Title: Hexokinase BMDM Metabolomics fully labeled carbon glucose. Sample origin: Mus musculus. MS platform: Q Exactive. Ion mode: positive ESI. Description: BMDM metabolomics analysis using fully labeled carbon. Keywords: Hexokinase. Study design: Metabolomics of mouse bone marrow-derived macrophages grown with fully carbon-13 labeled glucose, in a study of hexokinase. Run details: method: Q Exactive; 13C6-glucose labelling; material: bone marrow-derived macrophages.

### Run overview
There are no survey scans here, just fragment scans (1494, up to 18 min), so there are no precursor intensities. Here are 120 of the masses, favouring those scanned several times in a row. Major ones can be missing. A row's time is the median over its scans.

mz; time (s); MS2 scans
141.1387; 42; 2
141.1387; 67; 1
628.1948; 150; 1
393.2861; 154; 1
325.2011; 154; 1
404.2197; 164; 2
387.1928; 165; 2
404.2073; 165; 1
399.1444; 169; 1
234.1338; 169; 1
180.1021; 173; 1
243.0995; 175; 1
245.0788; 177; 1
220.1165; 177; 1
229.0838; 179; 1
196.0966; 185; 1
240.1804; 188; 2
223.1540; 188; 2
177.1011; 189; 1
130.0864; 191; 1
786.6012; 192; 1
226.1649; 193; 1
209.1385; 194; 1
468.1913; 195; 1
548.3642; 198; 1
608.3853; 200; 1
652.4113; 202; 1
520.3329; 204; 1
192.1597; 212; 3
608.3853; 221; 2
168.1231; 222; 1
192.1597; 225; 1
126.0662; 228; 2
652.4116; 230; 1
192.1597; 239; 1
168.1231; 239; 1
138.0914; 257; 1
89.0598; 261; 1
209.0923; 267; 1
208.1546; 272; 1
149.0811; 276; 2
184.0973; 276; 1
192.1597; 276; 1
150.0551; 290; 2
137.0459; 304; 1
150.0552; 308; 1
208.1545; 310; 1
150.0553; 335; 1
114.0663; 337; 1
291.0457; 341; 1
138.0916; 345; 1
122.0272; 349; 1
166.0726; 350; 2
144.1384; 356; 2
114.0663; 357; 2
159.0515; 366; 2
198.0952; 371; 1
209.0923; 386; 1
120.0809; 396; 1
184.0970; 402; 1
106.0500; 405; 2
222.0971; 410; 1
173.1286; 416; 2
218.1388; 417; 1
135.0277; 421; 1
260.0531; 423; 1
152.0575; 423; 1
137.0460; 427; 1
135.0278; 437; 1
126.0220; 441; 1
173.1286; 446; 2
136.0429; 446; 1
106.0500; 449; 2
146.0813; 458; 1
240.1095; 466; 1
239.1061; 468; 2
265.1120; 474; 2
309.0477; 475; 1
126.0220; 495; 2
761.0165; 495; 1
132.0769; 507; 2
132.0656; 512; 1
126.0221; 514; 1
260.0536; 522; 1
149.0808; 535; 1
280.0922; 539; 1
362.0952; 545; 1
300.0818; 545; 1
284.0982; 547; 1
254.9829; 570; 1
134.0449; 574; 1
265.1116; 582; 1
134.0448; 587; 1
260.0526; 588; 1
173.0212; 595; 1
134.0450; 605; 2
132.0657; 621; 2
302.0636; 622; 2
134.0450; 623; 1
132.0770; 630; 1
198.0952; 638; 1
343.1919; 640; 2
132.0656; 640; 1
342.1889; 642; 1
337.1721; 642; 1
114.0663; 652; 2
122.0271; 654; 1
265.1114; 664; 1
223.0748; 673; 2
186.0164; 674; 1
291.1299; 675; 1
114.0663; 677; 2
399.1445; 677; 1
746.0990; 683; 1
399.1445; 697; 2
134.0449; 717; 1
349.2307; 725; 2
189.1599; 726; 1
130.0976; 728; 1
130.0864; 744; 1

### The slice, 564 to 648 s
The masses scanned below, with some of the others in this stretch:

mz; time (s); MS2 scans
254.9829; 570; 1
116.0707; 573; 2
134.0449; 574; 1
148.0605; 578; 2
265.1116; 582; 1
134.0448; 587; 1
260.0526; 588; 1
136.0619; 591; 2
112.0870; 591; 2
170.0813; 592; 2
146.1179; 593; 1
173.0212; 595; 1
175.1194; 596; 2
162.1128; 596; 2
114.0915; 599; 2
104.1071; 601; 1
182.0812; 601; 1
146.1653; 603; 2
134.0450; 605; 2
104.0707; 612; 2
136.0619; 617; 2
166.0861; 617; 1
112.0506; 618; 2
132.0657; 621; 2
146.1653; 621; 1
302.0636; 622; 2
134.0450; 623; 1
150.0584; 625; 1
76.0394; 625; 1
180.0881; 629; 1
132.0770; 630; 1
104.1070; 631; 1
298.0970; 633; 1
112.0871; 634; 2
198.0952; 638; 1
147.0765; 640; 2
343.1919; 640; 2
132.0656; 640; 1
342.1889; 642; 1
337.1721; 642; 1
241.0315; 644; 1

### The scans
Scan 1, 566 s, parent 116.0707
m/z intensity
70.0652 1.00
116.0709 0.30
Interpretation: C5H10NO2+; most likely C5H9NO2 as [M+H]+. No structure assigned.
Peak formulas, by exact mass:
70.0652 C4H8N+ (loss of CH2O2)
116.0709 C5H10NO2+ (precursor)
Chance of each structure for C5H9NO2 [M+H]+:
Proline, O=C(O)C1CCCN1: 0.38
Allylglycine, C=CCC(N)C(=O)O: 0.03
other: 0.59

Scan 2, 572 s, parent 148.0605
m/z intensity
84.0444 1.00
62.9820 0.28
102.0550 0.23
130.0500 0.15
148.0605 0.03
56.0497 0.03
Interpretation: [M+H]+, C5H9NO4, NC(CCC(=O)O)C(=O)O, glutamic acid [level 2].
Peak formulas, by exact mass:
56.0497 C3H6N+ (loss of C2H4O4)
84.0444 C4H6NO+ (loss of CH2O2 + H2O)
102.0550 C4H8NO2+ (loss of CH2O2)
130.0500 C5H8NO3+ (loss of H2O)
148.0605 C5H10NO4+ (precursor)

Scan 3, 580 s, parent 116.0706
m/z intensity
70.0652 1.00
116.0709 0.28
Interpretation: C5H10NO2+; most likely C5H9NO2 as [M+H]+. No structure assigned.
Peak formulas, by exact mass:
70.0652 C4H8N+ (loss of CH2O2)
116.0709 C5H10NO2+ (precursor)
Chance of each structure for C5H9NO2 [M+H]+:
Proline, O=C(O)C1CCCN1: 0.38
Allylglycine, C=CCC(N)C(=O)O: 0.03
other: 0.59

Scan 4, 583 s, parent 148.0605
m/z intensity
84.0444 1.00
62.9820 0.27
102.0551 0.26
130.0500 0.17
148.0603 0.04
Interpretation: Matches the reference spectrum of glutamic acid. Formula C5H9NO4, ion [M+H]+, structure NC(CCC(=O)O)C(=O)O.
Peak formulas, by exact mass:
84.0444 C4H6NO+ (loss of CH2O2 + H2O)
102.0551 C4H8NO2+ (loss of CH2O2)
130.0500 C5H8NO3+ (loss of H2O)
148.0603 C5H10NO4+ (precursor)

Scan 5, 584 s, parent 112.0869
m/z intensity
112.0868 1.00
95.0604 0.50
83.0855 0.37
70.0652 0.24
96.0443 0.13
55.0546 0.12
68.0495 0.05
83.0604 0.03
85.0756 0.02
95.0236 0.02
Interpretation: C5H10N3+; most likely C5H9N3 as [M+H]+. No structure assigned.
Peak formulas, by exact mass:
55.0546 C4H7+ (loss of CH3N3)
68.0495 C4H6N+ (loss of CH4N2)
70.0652 C4H8N+ (loss of CH2N2)
83.0604 C4H7N2+ (loss of CH3N)
95.0604 C5H7N2+ (loss of NH3)
112.0868 C5H10N3+ (precursor)
Chance of each structure for C5H9N3 [M+H]+:
2,5-dihydropyrrole-1-carboximidamide, N=C(N)N1CC=CC1: 0.23
5-imino-3,4-dihydro-2H-pyridin-6-amine, N=C1CCCN=C1N: 0.13
6-methyl-4,5-dihydropyrimidin-2-amine, CC1=NC(N)=NCC1: 0.07
other: 0.57

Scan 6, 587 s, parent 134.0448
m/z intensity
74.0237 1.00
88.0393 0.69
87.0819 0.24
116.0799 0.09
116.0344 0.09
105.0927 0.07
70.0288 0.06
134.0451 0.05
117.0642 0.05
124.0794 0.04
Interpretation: Best structure, with high confidence: Aspartic acid, NC(CC(=O)O)C(=O)O (C4H7NO4, [M+H]+).
Peak formulas, by exact mass:
70.0288 C3H4NO+ (loss of CH2O2 + H2O)
74.0237 C2H4NO2+ (loss of C2H4O2)
88.0393 C3H6NO2+ (loss of CH2O2)
116.0344 C4H6NO3+ (loss of H2O)
134.0451 C4H8NO4+ (precursor)
Chance of each structure for C4H7NO4 [M+H]+:
Aspartic acid, NC(CC(=O)O)C(=O)O: 0.94
other: 0.06

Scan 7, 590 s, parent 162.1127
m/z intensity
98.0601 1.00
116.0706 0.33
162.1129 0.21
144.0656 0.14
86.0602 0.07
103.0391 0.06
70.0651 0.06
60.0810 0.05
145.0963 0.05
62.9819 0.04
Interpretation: Ion formula C7H16NO3+; adduct and structure open.
Peak formulas, by exact mass:
60.0810 C3H10N+
70.0651 C4H8N+ (loss of C3H8O3)
86.0602 C4H8NO+ (loss of C3H8O2)
98.0601 C5H8NO+
103.0391 C4H7O3+ (loss of C3H9N)
116.0706 C5H10NO2+ (loss of C2H6O)
162.1129 C7H16NO3+ (precursor)

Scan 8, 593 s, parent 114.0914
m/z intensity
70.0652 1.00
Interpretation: C6H12NO+; most likely C6H11NO as [M+H]+. No structure assigned.
Peak formulas, by exact mass:
70.0652 C4H8N+ (loss of C2H4O)
Chance of each structure for C6H11NO [M+H]+:
2,4,5-trimethyl-2,5-dihydro-1,3-oxazole, CC1=NC(C)OC1C: 0.26
other: 0.74

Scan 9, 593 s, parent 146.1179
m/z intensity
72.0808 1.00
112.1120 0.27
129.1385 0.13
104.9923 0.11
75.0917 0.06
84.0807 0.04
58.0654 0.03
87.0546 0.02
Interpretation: Ion formula C7H16NO2+; adduct and structure open. Class: Carboxylic acids and derivatives.
Peak formulas, by exact mass:
72.0808 C4H10N+ (loss of C3H6O2)
84.0807 C5H10N+ (loss of C2H6O2)

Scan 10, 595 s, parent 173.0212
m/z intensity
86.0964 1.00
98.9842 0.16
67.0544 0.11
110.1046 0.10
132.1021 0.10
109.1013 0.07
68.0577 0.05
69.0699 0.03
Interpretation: No formula scored well. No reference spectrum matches.

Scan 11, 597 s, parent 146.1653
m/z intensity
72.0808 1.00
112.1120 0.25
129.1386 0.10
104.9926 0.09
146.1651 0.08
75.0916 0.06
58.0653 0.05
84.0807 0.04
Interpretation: Level 2: spermidine | C7H19N3 | [M+H]+ | NCCCCNCCCN A positional isomer or stereoisomer could give the same spectrum.
Peak formulas, by exact mass:
58.0653 C3H8N+ (loss of C4H12N2)
72.0808 C4H10N+ (loss of C3H10N2)
75.0916 C3H11N2+ (loss of C4H9N)
129.1386 C7H17N2+ (loss of NH3)
146.1651 C7H20N3+ (precursor)

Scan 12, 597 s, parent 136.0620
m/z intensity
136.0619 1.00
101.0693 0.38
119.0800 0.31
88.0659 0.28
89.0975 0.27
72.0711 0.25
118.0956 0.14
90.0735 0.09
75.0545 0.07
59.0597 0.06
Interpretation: Tentative composition C5H6N5+. Some main peaks are unassigned, so the spectrum may be mixed.

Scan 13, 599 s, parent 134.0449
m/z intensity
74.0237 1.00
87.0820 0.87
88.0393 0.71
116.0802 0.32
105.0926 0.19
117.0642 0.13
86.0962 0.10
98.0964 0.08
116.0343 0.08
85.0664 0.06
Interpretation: Likely Aspartic acid, NC(CC(=O)O)C(=O)O (C4H7NO4, [M+H]+).
Peak formulas, by exact mass:
74.0237 C2H4NO2+ (loss of C2H4O2)
88.0393 C3H6NO2+ (loss of CH2O2)
116.0343 C4H6NO3+ (loss of H2O)
Chance of each structure for C4H7NO4 [M+H]+:
Aspartic acid, NC(CC(=O)O)C(=O)O: 0.88
other: 0.12

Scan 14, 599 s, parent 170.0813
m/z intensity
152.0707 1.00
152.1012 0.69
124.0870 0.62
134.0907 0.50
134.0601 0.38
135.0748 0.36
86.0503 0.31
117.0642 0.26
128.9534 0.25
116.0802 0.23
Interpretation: C8H12NO3+; most likely C8H11NO3 as [M+H]+. No structure assigned. Some main peaks are unassigned, so the spectrum may be mixed.

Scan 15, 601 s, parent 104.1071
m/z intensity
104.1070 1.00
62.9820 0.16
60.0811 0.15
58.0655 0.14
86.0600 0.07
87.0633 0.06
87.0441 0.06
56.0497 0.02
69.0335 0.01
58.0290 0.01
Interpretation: Ion formula C5H14NO+; adduct and structure open.

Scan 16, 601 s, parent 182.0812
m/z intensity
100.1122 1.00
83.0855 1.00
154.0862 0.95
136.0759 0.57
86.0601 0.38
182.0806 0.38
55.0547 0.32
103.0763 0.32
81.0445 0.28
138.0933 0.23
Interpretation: Ion formula C9H12NO3+; adduct and structure open.
Peak formulas, by exact mass:
55.0547 C4H7+
83.0855 C6H11+ (loss of C3HNO3)
86.0601 C4H8NO+ (loss of C5H4O2)
136.0759 C8H10NO+ (loss of CH2O2)
154.0862 C8H12NO2+ (loss of CO)
182.0806 C9H12NO3+ (precursor)
Chance of each structure for C9H11NO3 [M+H]+:
Tyrosine, NC(Cc1ccc(O)cc1)C(=O)O: 0.15
CC12C(=O)N=C(O)C1C1CCC2O1: 0.05
other: 0.80

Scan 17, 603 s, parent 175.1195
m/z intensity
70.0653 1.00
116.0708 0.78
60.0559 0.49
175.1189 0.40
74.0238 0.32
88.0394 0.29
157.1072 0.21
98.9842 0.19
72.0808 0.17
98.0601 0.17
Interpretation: Formula C6H14N4O2, ion [M+H]+. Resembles Arginine (N=C(N)NCCCC(N)C(=O)O) but not peak for peak; possibly an isomer.
Peak formulas, by exact mass:
70.0653 C4H8N+
72.0808 C4H10N+
98.0601 C5H8NO+ (loss of CH7N3O)
116.0708 C5H10NO2+ (loss of CH5N3)
175.1189 C6H15N4O2+ (precursor)

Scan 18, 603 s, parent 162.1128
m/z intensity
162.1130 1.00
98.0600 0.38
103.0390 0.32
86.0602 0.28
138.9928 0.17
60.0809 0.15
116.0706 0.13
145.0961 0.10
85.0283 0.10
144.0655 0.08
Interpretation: Ion formula C7H16NO3+; adduct and structure open.
Peak formulas, by exact mass:
60.0809 C3H10N+
85.0283 C4H5O2+
86.0602 C4H8NO+ (loss of C3H8O2)
98.0600 C5H8NO+
103.0390 C4H7O3+ (loss of C3H9N)
116.0706 C5H10NO2+ (loss of C2H6O)
162.1130 C7H16NO3+ (precursor)

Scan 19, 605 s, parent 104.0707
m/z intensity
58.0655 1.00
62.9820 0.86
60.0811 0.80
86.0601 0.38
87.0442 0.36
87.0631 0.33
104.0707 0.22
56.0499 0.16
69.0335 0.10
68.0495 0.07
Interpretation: C4H10NO2+; most likely C4H9NO2 as [M+H]+. No structure assigned.
Peak formulas, by exact mass:
56.0499 C3H6N+ (loss of CH4O2)
58.0655 C3H8N+ (loss of CH2O2)
60.0811 C3H10N+ (loss of CO2)
68.0495 C4H6N+ (loss of 2 H2O)
69.0335 C4H5O+ (loss of H2O + NH3)
86.0601 C4H8NO+ (loss of H2O)
87.0442 C4H7O2+ (loss of NH3)
104.0707 C4H10NO2+ (precursor)

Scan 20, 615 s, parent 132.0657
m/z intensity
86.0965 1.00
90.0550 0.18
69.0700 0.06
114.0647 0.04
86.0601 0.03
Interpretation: C5H10NO3+; most likely C5H9NO3 as [M+H]+. No structure assigned. Some main peaks are unassigned, so the spectrum may be mixed.

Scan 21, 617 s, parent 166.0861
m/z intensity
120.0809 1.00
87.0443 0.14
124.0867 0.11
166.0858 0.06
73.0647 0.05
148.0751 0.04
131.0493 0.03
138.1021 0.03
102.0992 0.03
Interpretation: [M+H]+ of C9H11NO2; a weak lead is Phenylalanine, NC(Cc1ccccc1)C(=O)O or something close to it.
Peak formulas, by exact mass:
73.0647 C4H9O+ (loss of C5H3NO)
87.0443 C4H7O2+ (loss of C5H5N)
120.0809 C8H10N+ (loss of CH2O2)
166.0858 C9H12NO2+ (precursor)
Chance of each structure for C9H11NO2 [M+H]+:
Phenylalanine, NC(Cc1ccccc1)C(=O)O: 0.45
other: 0.55

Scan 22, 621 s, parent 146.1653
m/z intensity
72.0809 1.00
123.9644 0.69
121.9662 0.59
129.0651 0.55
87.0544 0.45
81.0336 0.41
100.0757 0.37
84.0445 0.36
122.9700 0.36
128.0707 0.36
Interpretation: [M+H]+ of C7H19N3; best candidate, uncertain: spermidine, NCCCCNCCCN. Some main peaks are unassigned, so the spectrum may be mixed.

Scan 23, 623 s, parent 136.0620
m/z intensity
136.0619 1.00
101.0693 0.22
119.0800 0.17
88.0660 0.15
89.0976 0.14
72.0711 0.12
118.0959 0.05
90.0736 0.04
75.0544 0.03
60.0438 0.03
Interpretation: Tentative composition C5H6N5+.

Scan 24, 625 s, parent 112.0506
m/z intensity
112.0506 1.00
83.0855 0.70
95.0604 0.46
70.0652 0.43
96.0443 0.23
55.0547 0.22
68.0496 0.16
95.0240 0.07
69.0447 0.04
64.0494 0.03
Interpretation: C4H6N3O+; most likely C4H5N3O as [M+H]+. No structure assigned.

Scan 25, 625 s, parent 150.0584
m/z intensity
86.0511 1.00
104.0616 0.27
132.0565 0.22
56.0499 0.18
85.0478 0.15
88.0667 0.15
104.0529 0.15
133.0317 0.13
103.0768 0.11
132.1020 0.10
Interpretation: Tentative composition C5H12NO2S+. Some main peaks are unassigned, so the spectrum may be mixed.

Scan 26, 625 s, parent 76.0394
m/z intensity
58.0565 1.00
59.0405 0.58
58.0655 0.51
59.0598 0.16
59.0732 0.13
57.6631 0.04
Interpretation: Ion formula C2H6NO2+; adduct and structure open. Some main peaks are unassigned, so the spectrum may be mixed.

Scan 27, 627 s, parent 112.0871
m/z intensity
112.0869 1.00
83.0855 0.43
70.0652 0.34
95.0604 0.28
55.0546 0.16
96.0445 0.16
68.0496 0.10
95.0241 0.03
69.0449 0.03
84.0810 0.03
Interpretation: C5H10N3+; most likely C5H9N3 as [M+H]+. No structure assigned.
Peak formulas, by exact mass:
55.0546 C4H7+ (loss of CH3N3)
68.0496 C4H6N+ (loss of CH4N2)
69.0449 C3H5N2+ (loss of C2H5N)
70.0652 C4H8N+ (loss of CH2N2)
95.0604 C5H7N2+ (loss of NH3)
112.0869 C5H10N3+ (precursor)
Chance of each structure for C5H9N3 [M+H]+:
2,5-dihydropyrrole-1-carboximidamide, N=C(N)N1CC=CC1: 0.23
5-imino-3,4-dihydro-2H-pyridin-6-amine, N=C1CCCN=C1N: 0.13
6-methyl-4,5-dihydropyrimidin-2-amine, CC1=NC(N)=NCC1: 0.07
other: 0.57

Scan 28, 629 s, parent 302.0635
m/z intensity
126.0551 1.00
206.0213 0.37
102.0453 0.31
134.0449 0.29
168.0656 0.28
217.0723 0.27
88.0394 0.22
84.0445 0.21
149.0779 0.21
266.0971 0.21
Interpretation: [M+H]+ of C8H16NO9P; best candidate, uncertain: N-Acetyl-D-Glucosamine 6-Phosphate, CC(=O)NC1C(O)OC(COP(=O)(O)O)C(O)C1O.
Peak formulas, by exact mass:
84.0445 C4H6NO+
88.0394 C3H6NO2+
126.0551 C6H8NO2+
134.0449 C4H8NO4+
206.0213 C6H9NO5P+
Chance of each structure for C8H16NO9P [M+H]+:
N-Acetyl-D-Glucosamine 6-Phosphate, CC(=O)NC1C(O)OC(COP(=O)(O)O)C(O)C1O: 0.59
CC(=O)NC(C=O)C(O)C(O)C(O)COP(=O)(O)O: 0.07
other: 0.34

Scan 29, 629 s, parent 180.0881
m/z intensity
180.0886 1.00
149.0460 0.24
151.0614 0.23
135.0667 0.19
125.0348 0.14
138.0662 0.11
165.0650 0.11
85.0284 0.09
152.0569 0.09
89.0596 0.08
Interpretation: C7H10N5O+; most likely C7H9N5O as [M+H]+. No structure assigned.
Peak formulas, by exact mass:
135.0667 C6H7N4+ (loss of CH3NO)
138.0662 C6H8N3O+ (loss of CH2N2)
149.0460 C6H5N4O+ (loss of CH5N)
151.0614 C6H7N4O+ (loss of CH3N)
152.0569 C5H6N5O+ (loss of C2H4)
165.0650 C6H7N5O+•
180.0886 C7H10N5O+ (precursor)

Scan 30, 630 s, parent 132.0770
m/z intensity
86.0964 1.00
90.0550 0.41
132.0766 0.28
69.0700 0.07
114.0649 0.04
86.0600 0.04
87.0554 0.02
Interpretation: Ion formula C4H10N3O2+; adduct and structure open. Some main peaks are unassigned, so the spectrum may be mixed.

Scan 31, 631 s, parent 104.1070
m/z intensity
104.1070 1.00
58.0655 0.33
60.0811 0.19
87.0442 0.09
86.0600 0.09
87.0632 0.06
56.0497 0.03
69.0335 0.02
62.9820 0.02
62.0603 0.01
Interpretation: [M]+ of C5H14NO; best candidate, uncertain: Choline, C[N+](C)(C)CCO.
Peak formulas, by exact mass:
56.0497 C3H6N+
58.0655 C3H8N+ (loss of C2H6O)
60.0811 C3H10N+ (loss of C2H4O)
104.1070 C5H14NO+ (precursor)
Chance of each structure for C5H14NO [M]+:
Choline, C[N+](C)(C)CCO: 0.55
other: 0.45

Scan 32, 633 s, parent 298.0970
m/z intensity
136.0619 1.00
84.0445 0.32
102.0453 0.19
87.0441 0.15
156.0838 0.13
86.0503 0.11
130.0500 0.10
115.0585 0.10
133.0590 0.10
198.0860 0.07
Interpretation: Tentative composition C11H16N5O3S+.
Peak formulas, by exact mass:
84.0445 C4H6NO+
87.0441 C4H7O2+
115.0585 C6H11S+
130.0500 C5H8NO3+
136.0619 C5H6N5+
156.0838 C8H14NS+

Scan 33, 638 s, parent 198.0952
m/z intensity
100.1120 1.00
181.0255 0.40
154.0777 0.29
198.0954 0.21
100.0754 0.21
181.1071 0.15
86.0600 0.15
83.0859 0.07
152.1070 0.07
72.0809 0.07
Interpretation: Fragments with one fitting formula: 152.1070 C9H14NO+, 100.1120 C6H14N+, 100.0754 C5H10NO+, 86.0600 C4H8NO+, 83.0859 C6H11+, 72.0809 C4H10N+. No formula scored well. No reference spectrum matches.

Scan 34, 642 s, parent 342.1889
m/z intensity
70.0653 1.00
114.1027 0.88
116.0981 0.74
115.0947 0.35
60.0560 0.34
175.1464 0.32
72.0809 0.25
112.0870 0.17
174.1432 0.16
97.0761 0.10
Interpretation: Fragments with one fitting formula: 114.1027 C5H12N3+, 112.0870 C5H10N3+, 97.0761 C5H9N2+, 72.0809 C4H10N+, 70.0653 C4H8N+. No formula scored well. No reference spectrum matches.

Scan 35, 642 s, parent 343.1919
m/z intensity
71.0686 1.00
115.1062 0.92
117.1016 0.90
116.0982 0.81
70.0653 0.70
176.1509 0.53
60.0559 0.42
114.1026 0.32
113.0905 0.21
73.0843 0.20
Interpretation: Fragments with one fitting formula: 114.1026 C5H12N3+, 70.0653 C4H8N+. No formula scored well. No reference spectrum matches.

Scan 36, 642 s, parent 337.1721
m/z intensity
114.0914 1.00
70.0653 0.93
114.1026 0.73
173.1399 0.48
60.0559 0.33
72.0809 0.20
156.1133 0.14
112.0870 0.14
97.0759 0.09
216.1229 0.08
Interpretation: Tentative composition C12H25N4O7+.
Peak formulas, by exact mass:
70.0653 C4H8N+
72.0809 C4H10N+
97.0759 C5H9N2+
112.0870 C5H10N3+
114.0914 C6H12NO+
114.1026 C5H12N3+
156.1133 C7H14N3O+
173.1399 C7H17N4O+
216.1229 C10H18NO4+

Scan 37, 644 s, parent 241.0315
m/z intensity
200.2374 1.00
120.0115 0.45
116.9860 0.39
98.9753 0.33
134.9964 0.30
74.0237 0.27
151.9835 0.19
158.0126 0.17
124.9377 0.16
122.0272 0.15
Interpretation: Ion formula C6H13N2O4S2+; adduct and structure open. Some main peaks are unassigned, so the spectrum may be mixed.

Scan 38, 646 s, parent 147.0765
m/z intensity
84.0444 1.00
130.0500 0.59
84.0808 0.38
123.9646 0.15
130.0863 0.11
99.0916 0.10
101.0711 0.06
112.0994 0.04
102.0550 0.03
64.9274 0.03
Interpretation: Likely Glutamine, NC(=O)CCC(N)C(=O)O (C5H10N2O3, [M+H]+).
Peak formulas, by exact mass:
84.0444 C4H6NO+ (loss of CH5NO2)
101.0711 C4H9N2O+ (loss of CH2O2)
130.0500 C5H8NO3+ (loss of NH3)
Chance of each structure for C5H10N2O3 [M+H]+:
Glutamine, NC(=O)CCC(N)C(=O)O: 0.71
other: 0.29

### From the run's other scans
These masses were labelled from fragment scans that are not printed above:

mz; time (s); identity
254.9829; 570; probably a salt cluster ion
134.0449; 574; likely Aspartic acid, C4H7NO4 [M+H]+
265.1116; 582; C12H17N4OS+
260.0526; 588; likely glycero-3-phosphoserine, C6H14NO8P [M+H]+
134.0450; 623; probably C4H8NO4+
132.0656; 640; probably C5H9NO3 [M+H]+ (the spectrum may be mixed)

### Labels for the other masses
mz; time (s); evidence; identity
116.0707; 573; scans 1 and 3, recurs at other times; probably C5H9NO2 [M+H]+ (perhaps background, or a peak's tail)
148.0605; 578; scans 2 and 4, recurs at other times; putatively glutamic acid, C5H9NO4 [M+H]+ (perhaps background, or a peak's tail)
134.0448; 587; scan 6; Aspartic acid, C4H7NO4 [M+H]+
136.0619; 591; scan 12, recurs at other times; tentatively C5H6N5+ (the spectrum may be mixed) (perhaps background, or a peak's tail)
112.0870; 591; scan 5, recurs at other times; probably C5H9N3 [M+H]+ (perhaps background, or a peak's tail)
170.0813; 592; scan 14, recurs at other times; probably C8H11NO3 [M+H]+ (the spectrum may be mixed) (perhaps background, or a peak's tail)
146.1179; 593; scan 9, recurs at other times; C7H16NO2+ (perhaps background, or a peak's tail)
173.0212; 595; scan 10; unknown
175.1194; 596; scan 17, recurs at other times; tentatively Arginine or an isomer, C6H14N4O2 [M+H]+ (perhaps background, or a peak's tail)
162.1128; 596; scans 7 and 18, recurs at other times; C7H16NO3+ (perhaps background, or a peak's tail)
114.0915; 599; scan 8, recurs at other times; probably C6H11NO [M+H]+ (perhaps background, or a peak's tail)
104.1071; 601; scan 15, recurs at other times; probably C5H14NO+ (perhaps background, or a peak's tail)
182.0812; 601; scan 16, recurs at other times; C9H12NO3+ (perhaps background, or a peak's tail)
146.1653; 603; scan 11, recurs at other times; putatively spermidine, C7H19N3 [M+H]+ (perhaps background, or a peak's tail)
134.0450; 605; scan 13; likely Aspartic acid, C4H7NO4 [M+H]+
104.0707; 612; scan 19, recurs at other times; probably C4H9NO2 [M+H]+ (perhaps background, or a peak's tail)
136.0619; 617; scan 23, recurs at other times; tentatively C5H6N5+ (perhaps background, or a peak's tail)
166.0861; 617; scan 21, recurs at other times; tentatively Phenylalanine or an isomer, C9H11NO2 [M+H]+ (perhaps background, or a peak's tail)
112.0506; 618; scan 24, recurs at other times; probably C4H5N3O [M+H]+ (perhaps background, or a peak's tail)
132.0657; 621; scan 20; probably C5H9NO3 [M+H]+ (the spectrum may be mixed)
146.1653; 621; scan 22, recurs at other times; tentatively spermidine, C7H19N3 [M+H]+ (the spectrum may be mixed) (perhaps background, or a peak's tail)
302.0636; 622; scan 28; tentatively N-Acetyl-D-Glucosamine 6-Phosphate, C8H16NO9P [M+H]+
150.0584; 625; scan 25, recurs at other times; tentatively C5H12NO2S+ (the spectrum may be mixed) (perhaps background, or a peak's tail)
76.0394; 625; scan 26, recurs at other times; probably C2H6NO2+ (the spectrum may be mixed) (perhaps background, or a peak's tail)
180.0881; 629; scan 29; probably C7H9N5O [M+H]+
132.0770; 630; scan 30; probably C4H10N3O2+ (the spectrum may be mixed)
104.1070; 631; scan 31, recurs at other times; tentatively Choline, C5H14NO [M]+ (perhaps background, or a peak's tail)
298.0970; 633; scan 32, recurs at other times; tentatively C11H16N5O3S+ (perhaps background, or a peak's tail)
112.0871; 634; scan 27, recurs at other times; probably C5H9N3 [M+H]+ (perhaps background, or a peak's tail)
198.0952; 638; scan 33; unknown
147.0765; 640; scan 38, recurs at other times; likely Glutamine, C5H10N2O3 [M+H]+ (perhaps background, or a peak's tail)
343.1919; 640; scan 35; unknown
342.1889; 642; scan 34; unknown
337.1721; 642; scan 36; tentatively C12H25N4O7+
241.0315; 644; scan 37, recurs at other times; probably C6H13N2O4S2+ (the spectrum may be mixed) (perhaps background, or a peak's tail)